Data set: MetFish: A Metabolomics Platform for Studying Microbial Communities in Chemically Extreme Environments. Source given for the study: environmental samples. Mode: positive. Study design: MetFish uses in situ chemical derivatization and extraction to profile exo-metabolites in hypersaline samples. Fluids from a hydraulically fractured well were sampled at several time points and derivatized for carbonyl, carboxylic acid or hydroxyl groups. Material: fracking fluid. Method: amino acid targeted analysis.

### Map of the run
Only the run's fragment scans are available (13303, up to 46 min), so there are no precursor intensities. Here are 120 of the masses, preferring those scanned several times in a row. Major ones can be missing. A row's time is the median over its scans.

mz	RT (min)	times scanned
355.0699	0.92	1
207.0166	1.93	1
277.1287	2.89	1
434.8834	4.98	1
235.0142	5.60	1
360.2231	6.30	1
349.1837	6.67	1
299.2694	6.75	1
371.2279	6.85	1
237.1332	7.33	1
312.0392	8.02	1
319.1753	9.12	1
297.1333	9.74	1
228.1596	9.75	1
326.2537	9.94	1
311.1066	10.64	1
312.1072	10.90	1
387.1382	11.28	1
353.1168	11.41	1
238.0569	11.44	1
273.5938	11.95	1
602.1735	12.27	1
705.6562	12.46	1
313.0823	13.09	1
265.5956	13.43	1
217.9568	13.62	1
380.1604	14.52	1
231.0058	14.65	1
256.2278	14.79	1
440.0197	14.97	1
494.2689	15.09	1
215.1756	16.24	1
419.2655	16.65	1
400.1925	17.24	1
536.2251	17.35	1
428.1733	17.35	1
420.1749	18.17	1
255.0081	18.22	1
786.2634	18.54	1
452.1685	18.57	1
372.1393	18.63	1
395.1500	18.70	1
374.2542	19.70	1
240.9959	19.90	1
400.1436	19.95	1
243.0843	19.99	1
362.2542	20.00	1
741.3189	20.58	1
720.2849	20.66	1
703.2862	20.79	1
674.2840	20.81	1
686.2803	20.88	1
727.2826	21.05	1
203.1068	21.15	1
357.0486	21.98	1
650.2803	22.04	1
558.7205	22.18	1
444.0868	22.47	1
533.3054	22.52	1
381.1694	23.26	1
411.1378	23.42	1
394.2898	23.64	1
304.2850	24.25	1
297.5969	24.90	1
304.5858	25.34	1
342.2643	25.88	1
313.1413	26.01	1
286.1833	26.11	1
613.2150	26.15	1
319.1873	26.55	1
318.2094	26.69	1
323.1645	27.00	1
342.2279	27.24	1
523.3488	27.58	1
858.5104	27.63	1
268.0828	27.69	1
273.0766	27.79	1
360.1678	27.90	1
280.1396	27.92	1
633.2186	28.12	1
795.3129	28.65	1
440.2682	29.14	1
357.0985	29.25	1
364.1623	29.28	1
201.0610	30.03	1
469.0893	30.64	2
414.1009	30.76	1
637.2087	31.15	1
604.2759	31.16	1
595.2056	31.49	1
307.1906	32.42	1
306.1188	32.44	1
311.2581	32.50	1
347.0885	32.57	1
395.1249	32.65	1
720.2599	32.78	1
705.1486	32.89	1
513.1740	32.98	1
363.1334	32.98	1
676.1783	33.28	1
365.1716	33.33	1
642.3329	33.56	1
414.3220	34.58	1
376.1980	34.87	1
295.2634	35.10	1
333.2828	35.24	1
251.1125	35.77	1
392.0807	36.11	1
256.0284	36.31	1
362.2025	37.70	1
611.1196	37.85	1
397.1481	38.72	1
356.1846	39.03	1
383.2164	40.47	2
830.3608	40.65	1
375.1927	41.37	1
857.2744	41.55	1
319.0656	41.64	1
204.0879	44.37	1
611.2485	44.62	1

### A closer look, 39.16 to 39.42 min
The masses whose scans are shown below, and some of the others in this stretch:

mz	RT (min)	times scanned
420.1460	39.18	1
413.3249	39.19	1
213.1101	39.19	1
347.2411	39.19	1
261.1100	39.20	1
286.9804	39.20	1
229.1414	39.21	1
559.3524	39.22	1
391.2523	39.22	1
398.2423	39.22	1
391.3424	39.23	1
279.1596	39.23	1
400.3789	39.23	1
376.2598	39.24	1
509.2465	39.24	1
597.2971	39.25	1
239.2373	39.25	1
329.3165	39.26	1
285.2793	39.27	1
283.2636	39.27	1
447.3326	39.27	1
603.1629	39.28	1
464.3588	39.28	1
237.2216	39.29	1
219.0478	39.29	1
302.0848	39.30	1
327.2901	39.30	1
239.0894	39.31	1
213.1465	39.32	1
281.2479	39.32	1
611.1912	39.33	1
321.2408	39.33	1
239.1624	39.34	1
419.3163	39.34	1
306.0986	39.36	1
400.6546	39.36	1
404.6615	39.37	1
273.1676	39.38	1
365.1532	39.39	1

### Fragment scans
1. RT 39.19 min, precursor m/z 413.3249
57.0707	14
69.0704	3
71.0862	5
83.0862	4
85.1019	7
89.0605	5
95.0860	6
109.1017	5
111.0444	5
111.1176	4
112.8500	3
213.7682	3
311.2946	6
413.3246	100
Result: C22H46NaO5+; most likely C22H46O5 as [M+Na]+. No structure assigned. This ion alone may not settle the call. Confidence 0.75.

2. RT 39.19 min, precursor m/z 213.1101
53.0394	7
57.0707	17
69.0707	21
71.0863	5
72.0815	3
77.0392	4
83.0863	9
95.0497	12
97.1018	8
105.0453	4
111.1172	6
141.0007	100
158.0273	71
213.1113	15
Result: Low-mass fragments fit 111.1172 C8H15+, 97.1018 C7H13+, 83.0863 C6H11+, 69.0707 C5H9+, 57.0707 C4H9+. No formula scored well. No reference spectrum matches.

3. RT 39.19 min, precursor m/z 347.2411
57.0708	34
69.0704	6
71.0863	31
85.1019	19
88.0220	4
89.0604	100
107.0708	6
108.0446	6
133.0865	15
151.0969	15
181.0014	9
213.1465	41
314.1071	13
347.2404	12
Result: Low-mass fragments fit 133.0865 C6H13O3+, 89.0604 C4H9O2+, 85.1019 C6H13+, 71.0863 C5H11+, 57.0708 C4H9+. Commonly read as 133.0865 (polyethylene glycol unit), 89.0604 (polyethylene glycol unit), though other structures fit. No formula scored well. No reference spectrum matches.

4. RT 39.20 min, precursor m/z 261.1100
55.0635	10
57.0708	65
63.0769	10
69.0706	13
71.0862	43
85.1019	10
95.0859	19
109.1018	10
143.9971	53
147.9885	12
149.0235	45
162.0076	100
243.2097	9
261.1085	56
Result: Best ion formula, uncertain: C13H18NaO4+. Confidence 0.67.

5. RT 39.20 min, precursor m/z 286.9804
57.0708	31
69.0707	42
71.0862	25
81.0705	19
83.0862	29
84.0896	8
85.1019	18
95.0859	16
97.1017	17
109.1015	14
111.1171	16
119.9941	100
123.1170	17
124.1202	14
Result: Low-mass fragments fit 83.0862 C6H11+, 81.0705 C6H9+, 71.0862 C5H11+, 69.0707 C5H9+, 57.0708 C4H9+. No formula scored well. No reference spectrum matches.

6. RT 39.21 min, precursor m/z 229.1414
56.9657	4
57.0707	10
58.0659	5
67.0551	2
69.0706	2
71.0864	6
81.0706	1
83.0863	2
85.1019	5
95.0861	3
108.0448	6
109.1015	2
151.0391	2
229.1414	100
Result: Best ion formula, uncertain: C10H22NaO4+. The call may need more than this one scan. Confidence 0.73.

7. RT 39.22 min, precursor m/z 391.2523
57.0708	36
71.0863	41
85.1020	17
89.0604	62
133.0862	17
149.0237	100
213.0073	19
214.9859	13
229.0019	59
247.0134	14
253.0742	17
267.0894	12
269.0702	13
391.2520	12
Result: Low-mass fragments fit 89.0604 C4H9O2+, 85.1020 C6H13+, 71.0863 C5H11+, 57.0708 C4H9+. Commonly read as 89.0604 (polyethylene glycol unit), though other structures fit. No formula scored well. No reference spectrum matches.

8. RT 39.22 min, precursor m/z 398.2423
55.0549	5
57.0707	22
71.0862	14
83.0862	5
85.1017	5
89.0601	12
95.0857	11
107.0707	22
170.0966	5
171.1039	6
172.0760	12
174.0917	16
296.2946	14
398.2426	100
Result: Best ion formula, uncertain: C21H33N3NaO3+. This ion alone may not settle the call. Confidence 0.75.

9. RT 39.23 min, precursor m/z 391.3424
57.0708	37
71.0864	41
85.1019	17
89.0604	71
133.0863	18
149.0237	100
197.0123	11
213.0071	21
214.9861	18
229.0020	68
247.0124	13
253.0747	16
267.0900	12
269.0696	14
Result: C22H47O5+; most likely C22H46O5 as [M+H]+. No structure assigned.

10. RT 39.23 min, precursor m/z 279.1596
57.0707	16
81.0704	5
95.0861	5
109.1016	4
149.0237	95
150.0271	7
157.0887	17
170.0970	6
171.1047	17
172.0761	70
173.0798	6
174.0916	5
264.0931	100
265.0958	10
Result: C16H23O4+; most likely C16H22O4 as [M+H]+. No structure assigned.

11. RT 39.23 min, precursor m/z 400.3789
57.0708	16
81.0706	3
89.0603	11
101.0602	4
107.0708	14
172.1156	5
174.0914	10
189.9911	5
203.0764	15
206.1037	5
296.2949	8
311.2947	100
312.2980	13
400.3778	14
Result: Composition C24H50NO3+; not identified further. Confidence 0.96.
Chance of each structure for C24H50NO3 [M]+:
  2-hydroxyethyl-dimethyl-(2-octadecanoyloxyethyl)azanium, CCCCCCCCCCCCCCCCCC(=O)OCC[N+](C)(C)CCO 0.37
  other 0.63

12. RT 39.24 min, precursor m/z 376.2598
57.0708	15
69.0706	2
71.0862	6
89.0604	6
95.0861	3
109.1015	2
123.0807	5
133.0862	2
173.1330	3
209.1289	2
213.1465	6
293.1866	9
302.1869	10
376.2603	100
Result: Peaks explained: 302.1869 C17H24N3O2+, 293.1866 C16H25N2O3+, 71.0862 C5H11+, 57.0708 C4H9+. Best ion formula, uncertain: C21H34N3O3+. Confidence 0.77.

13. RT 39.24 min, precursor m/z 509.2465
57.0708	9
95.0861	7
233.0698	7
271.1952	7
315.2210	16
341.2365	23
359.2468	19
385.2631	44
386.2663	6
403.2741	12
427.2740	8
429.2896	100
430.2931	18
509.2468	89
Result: Low-mass fragments fit 95.0861 C7H11+, 57.0708 C4H9+. No formula scored well. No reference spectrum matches.

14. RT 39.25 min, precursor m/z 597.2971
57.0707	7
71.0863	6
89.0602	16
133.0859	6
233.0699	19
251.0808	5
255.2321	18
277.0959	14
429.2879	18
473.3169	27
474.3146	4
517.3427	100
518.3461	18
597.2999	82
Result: Mass differences fit SO3 to 517.3427. Low-mass fragments fit 89.0602 C4H9O2+, 71.0863 C5H11+, 57.0707 C4H9+. Commonly read as 89.0602 (polyethylene glycol unit), though other structures fit. No formula scored well. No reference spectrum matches.

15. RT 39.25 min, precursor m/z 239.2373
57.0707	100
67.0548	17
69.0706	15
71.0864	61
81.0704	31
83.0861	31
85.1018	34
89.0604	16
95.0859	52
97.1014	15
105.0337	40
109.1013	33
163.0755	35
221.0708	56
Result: Composition C16H31O+; not identified further. Confidence 1.00. Likely class: Fatty Acyls.

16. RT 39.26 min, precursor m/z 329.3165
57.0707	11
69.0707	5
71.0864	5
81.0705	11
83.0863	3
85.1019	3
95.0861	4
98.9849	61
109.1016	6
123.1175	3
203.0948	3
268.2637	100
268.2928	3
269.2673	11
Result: Tentatively N,N-dimethyl-3-(tetradecanoylamino)propan-1-amine oxide, CCCCCCCCCCCCCC(=O)NCCC[N+](C)(C)[O-] or a related isomer (C19H40N2O2, [M+H]+). Confidence 0.50. Likely class: Fatty Acyls.
Chance of each structure for C19H40N2O2 [M+H]+:
  N,N-dimethyl-3-(tetradecanoylamino)propan-1-amine oxide, CCCCCCCCCCCCCC(=O)NCCC[N+](C)(C)[O-] 0.45
  other 0.55

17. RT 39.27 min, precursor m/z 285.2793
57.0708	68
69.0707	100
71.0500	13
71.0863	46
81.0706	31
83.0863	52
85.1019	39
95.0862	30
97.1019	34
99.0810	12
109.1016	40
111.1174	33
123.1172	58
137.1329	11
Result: Assigned product ions: 123.1172 C9H15+, 69.0707 C5H9+, 57.0708 C4H9+. C18H37O2+; most likely C18H36O2 as [M+H]+. No structure assigned. Confidence 0.95.

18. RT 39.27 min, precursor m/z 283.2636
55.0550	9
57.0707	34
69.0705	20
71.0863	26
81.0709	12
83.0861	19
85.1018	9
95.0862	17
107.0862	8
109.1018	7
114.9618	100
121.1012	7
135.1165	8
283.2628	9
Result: Peaks explained: 95.0862 C7H11+, 83.0861 C6H11+, 81.0709 C6H9+, 71.0863 C5H11+, 69.0705 C5H9+, 57.0707 C4H9+. Composition C18H35O2+; not identified further. Confidence 1.00.

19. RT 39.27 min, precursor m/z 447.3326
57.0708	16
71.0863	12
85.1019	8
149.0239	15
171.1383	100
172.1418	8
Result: Tentatively Tetraethylene glycol di(2-ethylhexanoate), CCCCC(CC)C(=O)OCCOCCOCCOCCOC(=O)C(CC)CCCC or a related isomer (C24H46O7, [M+H]+). Confidence 0.69. Likely class: Fatty Acyls.
Chance of each structure for C24H46O7 [M+H]+:
  Tetraethylene glycol di(2-ethylhexanoate), CCCCC(CC)C(=O)OCCOCCOCCOCCOC(=O)C(CC)CCCC 0.47
  2-[2-[2-(2-octanoyloxyethoxy)ethoxy]ethoxy]ethyl octanoate, CCCCCCCC(=O)OCCOCCOCCOCCOC(=O)CCCCCCC 0.06
  CC(C)CCCCC(=O)OCCOCCOCCOCCOC(=O)CCCCC(C)C 0.03
  other 0.44

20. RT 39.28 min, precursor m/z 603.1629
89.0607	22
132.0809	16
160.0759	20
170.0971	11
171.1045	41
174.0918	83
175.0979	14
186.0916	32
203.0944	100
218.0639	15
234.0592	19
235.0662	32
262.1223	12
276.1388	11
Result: Low-mass fragments fit 132.0809 C9H10N+, 89.0607 C4H9O2+. Commonly read as 89.0607 (polyethylene glycol unit), though other structures fit. No formula scored well. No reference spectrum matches.

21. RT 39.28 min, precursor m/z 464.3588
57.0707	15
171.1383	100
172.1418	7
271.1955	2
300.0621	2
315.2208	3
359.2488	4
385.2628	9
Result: Elutes with scan 19, and the two masses fit one molecule, C24H46O7, as [M+H]+ there and [M+NH4]+ here. Likely Tetraethylene glycol di(2-ethylhexanoate), CCCCC(CC)C(=O)OCCOCCOCCOCCOC(=O)C(CC)CCCC (C24H46O7, [M+NH4]+). Confidence 0.74.
Chance of each structure for C24H46O7 [M+NH4]+:
  Tetraethylene glycol di(2-ethylhexanoate), CCCCC(CC)C(=O)OCCOCCOCCOCCOC(=O)C(CC)CCCC 0.74
  other 0.26

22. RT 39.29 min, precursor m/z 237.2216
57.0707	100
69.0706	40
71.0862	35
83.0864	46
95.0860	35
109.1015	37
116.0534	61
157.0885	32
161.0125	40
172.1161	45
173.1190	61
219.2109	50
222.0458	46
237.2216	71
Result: Mass differences fit H2O to 219.2109. Assigned product ions: 83.0864 C6H11+, 69.0706 C5H9+, 57.0707 C4H9+. C16H29O+; most likely C16H30O2 as [M+H-H2O]+. No structure assigned. Confidence 0.78.

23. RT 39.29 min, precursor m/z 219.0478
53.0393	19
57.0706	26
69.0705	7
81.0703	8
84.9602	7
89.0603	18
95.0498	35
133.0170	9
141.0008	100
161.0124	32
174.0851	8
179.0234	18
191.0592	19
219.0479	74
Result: Mass differences fit C6H6 to 141.0008. Tentatively Diphenylsulfone, O=S(=O)(c1ccccc1)c1ccccc1 or a related isomer (C12H10O2S, [M+H]+). Confidence 0.69.
Chance of each structure for C12H10O2S [M+H]+:
  Diphenylsulfone, O=S(=O)(c1ccccc1)c1ccccc1 0.20
  other 0.80

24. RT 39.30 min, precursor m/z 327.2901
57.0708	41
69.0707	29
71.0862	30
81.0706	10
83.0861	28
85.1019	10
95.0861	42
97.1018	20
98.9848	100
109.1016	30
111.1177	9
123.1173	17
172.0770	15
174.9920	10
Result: Fragment formulas: 95.0861 C7H11+, 57.0708 C4H9+. Composition C20H39O3+; not identified further. Confidence 1.00. Likely class: Glycerolipids.

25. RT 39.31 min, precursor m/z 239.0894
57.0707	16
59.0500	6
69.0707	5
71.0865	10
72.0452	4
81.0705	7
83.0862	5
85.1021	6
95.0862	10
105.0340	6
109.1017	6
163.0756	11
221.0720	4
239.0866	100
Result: Low-mass fragments fit 95.0862 C7H11+, 85.1021 C6H13+, 81.0705 C6H9+, 71.0865 C5H11+, 57.0707 C4H9+. No formula scored well. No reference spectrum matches.

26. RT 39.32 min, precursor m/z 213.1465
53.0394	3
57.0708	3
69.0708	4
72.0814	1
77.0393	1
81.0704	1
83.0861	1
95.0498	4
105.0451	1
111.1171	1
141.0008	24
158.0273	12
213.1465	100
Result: Low-mass fragments fit 57.0708 C4H9+. No formula scored well. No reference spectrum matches.

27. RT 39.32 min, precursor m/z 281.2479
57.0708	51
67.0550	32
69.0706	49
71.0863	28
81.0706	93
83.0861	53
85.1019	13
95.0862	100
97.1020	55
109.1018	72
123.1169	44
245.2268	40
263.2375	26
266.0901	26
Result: Fragments: 109.1018 C8H13+, 95.0862 C7H11+, 81.0706 C6H9+. Composition C18H33O2+; not identified further. Confidence 1.00.

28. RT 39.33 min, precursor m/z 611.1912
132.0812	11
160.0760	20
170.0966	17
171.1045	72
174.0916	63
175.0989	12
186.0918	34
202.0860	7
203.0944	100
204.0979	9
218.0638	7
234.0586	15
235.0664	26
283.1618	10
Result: Low-mass fragments fit 132.0812 C9H10N+. No formula scored well. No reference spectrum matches.

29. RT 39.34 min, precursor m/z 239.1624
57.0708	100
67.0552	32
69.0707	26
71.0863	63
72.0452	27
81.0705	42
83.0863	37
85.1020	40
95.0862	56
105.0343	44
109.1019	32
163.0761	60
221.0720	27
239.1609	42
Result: Best ion formula, uncertain: C12H24NaO3+. The call may need more than this one scan. Confidence 0.69.

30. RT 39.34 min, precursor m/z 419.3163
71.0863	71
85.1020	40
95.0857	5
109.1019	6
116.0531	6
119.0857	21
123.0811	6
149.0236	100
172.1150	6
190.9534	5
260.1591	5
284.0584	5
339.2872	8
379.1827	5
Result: Likely Diisononyl phthalate, CC(C)CCCCCCOC(=O)c1ccccc1C(=O)OCCCCCCC(C)C or a close isomer (C26H42O4, [M+H]+). Confidence 0.80. Likely class: Benzene and substituted derivatives.
Chance of each structure for C26H42O4 [M+H]+:
  Diisononyl phthalate, CC(C)CCCCCCOC(=O)c1ccccc1C(=O)OCCCCCCC(C)C 0.20
  Bis(3,5,5-trimethylhexyl) phthalate, CC(CCOC(=O)c1ccccc1C(=O)OCCC(C)CC(C)(C)C)CC(C)(C)C 0.09
  bis(2,4-dimethylheptyl) benzene-1,2-dicarboxylate, CCCC(C)CC(C)COC(=O)c1ccccc1C(=O)OCC(C)CC(C)CCC 0.05
  Dinonyl phthalate, CCCCCCCCCOC(=O)c1ccccc1C(=O)OCCCCCCCCC 0.04
  other 0.62

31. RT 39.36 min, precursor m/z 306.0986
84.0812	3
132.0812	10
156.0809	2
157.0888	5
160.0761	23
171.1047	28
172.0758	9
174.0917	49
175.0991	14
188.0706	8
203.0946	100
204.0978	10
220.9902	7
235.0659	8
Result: Low-mass fragments fit 132.0812 C9H10N+. Formula candidates: C15H16NO6+, score 0.34. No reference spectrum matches.

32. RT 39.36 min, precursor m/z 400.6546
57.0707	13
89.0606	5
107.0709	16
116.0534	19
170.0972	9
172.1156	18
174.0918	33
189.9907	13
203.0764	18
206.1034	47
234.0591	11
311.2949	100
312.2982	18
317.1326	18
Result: Low-mass fragments fit 107.0709 C4H11O3+, 89.0606 C4H9O2+, 57.0707 C4H9+. No formula scored well. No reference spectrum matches.

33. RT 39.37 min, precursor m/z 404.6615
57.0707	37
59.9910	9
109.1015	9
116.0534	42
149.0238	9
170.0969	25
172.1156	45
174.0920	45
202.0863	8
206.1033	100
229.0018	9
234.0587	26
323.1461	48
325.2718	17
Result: Low-mass fragments fit 109.1015 C8H13+, 57.0707 C4H9+. No formula scored well. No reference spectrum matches.

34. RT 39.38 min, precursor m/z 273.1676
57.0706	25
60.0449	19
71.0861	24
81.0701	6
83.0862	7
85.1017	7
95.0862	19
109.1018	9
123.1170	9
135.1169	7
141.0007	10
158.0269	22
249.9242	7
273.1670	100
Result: Low-mass fragments fit 109.1018 C8H13+, 95.0862 C7H11+, 71.0861 C5H11+, 60.0449 C2H6NO+, 57.0706 C4H9+. No formula scored well. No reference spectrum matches.

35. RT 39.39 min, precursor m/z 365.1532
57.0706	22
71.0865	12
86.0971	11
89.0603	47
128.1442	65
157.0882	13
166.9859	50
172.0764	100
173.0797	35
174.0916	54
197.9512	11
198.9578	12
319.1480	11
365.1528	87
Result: C18H25N2O4S+; most likely C18H24N2O4S as [M+H]+. No structure assigned. Confidence 0.95.
Chance of each structure for C18H24N2O4S [M+H]+:
  CC(C)CC(NS(=O)(=O)c1cccc2c(N(C)C)cccc12)C(=O)O 0.09
  CCC(C)C(NS(=O)(=O)c1cccc2c(N(C)C)cccc12)C(=O)O 0.07
  other 0.84

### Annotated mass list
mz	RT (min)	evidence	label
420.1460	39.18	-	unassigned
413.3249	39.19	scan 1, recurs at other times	probably C22H46O5 [M+Na]+ (perhaps background, or a peak's tail)
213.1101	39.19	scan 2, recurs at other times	unassigned (perhaps background, or a peak's tail)
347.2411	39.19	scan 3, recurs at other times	unassigned (perhaps background, or a peak's tail)
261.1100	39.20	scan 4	tentatively C13H18NaO4+
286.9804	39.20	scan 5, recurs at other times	unassigned (perhaps background, or a peak's tail)
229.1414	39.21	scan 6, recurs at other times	tentatively C10H22NaO4+ (perhaps background, or a peak's tail)
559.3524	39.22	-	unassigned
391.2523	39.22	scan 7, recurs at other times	unassigned (perhaps background, or a peak's tail)
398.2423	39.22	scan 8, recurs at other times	tentatively C21H33N3NaO3+ (perhaps background, or a peak's tail)
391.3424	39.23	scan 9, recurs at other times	probably C22H46O5 [M+H]+ (perhaps background, or a peak's tail)
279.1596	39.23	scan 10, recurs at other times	probably C16H22O4 [M+H]+ (perhaps background, or a peak's tail)
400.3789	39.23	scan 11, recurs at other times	C24H50NO3+ (perhaps background, or a peak's tail)
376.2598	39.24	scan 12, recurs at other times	tentatively C21H34N3O3+ (perhaps background, or a peak's tail)
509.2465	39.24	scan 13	unassigned
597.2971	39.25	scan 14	unassigned
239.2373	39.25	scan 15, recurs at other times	C16H31O+ (perhaps background, or a peak's tail)
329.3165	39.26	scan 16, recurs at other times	tentatively N,N-dimethyl-3-(tetradecanoylamino)propan-1-amine oxide or an isomer, C19H40N2O2 [M+H]+, usually a lab contaminant (perhaps background, or a peak's tail)
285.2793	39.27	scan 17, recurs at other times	probably C18H36O2 [M+H]+ (perhaps background, or a peak's tail)
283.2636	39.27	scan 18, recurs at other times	C18H35O2+ (perhaps background, or a peak's tail)
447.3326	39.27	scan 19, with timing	probably [M+H]+ of the molecule that gives 464.3588 (likely Tetraethylene glycol di(2-ethylhexanoate)), usually a lab contaminant
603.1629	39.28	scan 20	unassigned
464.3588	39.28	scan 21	likely Tetraethylene glycol di(2-ethylhexanoate), C24H46O7 [M+NH4]+, usually a lab contaminant
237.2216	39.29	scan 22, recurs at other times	probably C16H30O2 [M+H-H2O]+ (perhaps background, or a peak's tail)
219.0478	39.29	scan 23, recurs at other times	tentatively Diphenylsulfone or an isomer, C12H10O2S [M+H]+, usually a lab contaminant (perhaps background, or a peak's tail)
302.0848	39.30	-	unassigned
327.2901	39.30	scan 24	C20H39O3+
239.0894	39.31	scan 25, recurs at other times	unassigned (perhaps background, or a peak's tail)
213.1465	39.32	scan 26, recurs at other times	unassigned (perhaps background, or a peak's tail)
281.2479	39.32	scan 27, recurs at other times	C18H33O2+ (perhaps background, or a peak's tail)
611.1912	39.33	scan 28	unassigned
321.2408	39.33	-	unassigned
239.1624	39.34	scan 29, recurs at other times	tentatively C12H24NaO3+ (perhaps background, or a peak's tail)
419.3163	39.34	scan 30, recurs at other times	likely Diisononyl phthalate or an isomer, C26H42O4 [M+H]+, usually a lab contaminant (perhaps background, or a peak's tail)
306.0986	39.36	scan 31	unassigned
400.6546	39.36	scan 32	unassigned
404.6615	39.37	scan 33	unassigned
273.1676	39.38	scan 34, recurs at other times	unassigned (perhaps background, or a peak's tail)
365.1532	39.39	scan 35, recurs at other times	probably C18H24N2O4S [M+H]+ (perhaps background, or a peak's tail)

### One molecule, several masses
- At 39.28 min, 2 masses probably come from one molecule, likely Tetraethylene glycol di(2-ethylhexanoate) (C24H46O7), usually a lab contaminant: 464.3588 [M+NH4]+ and 447.3326 [M+H]+.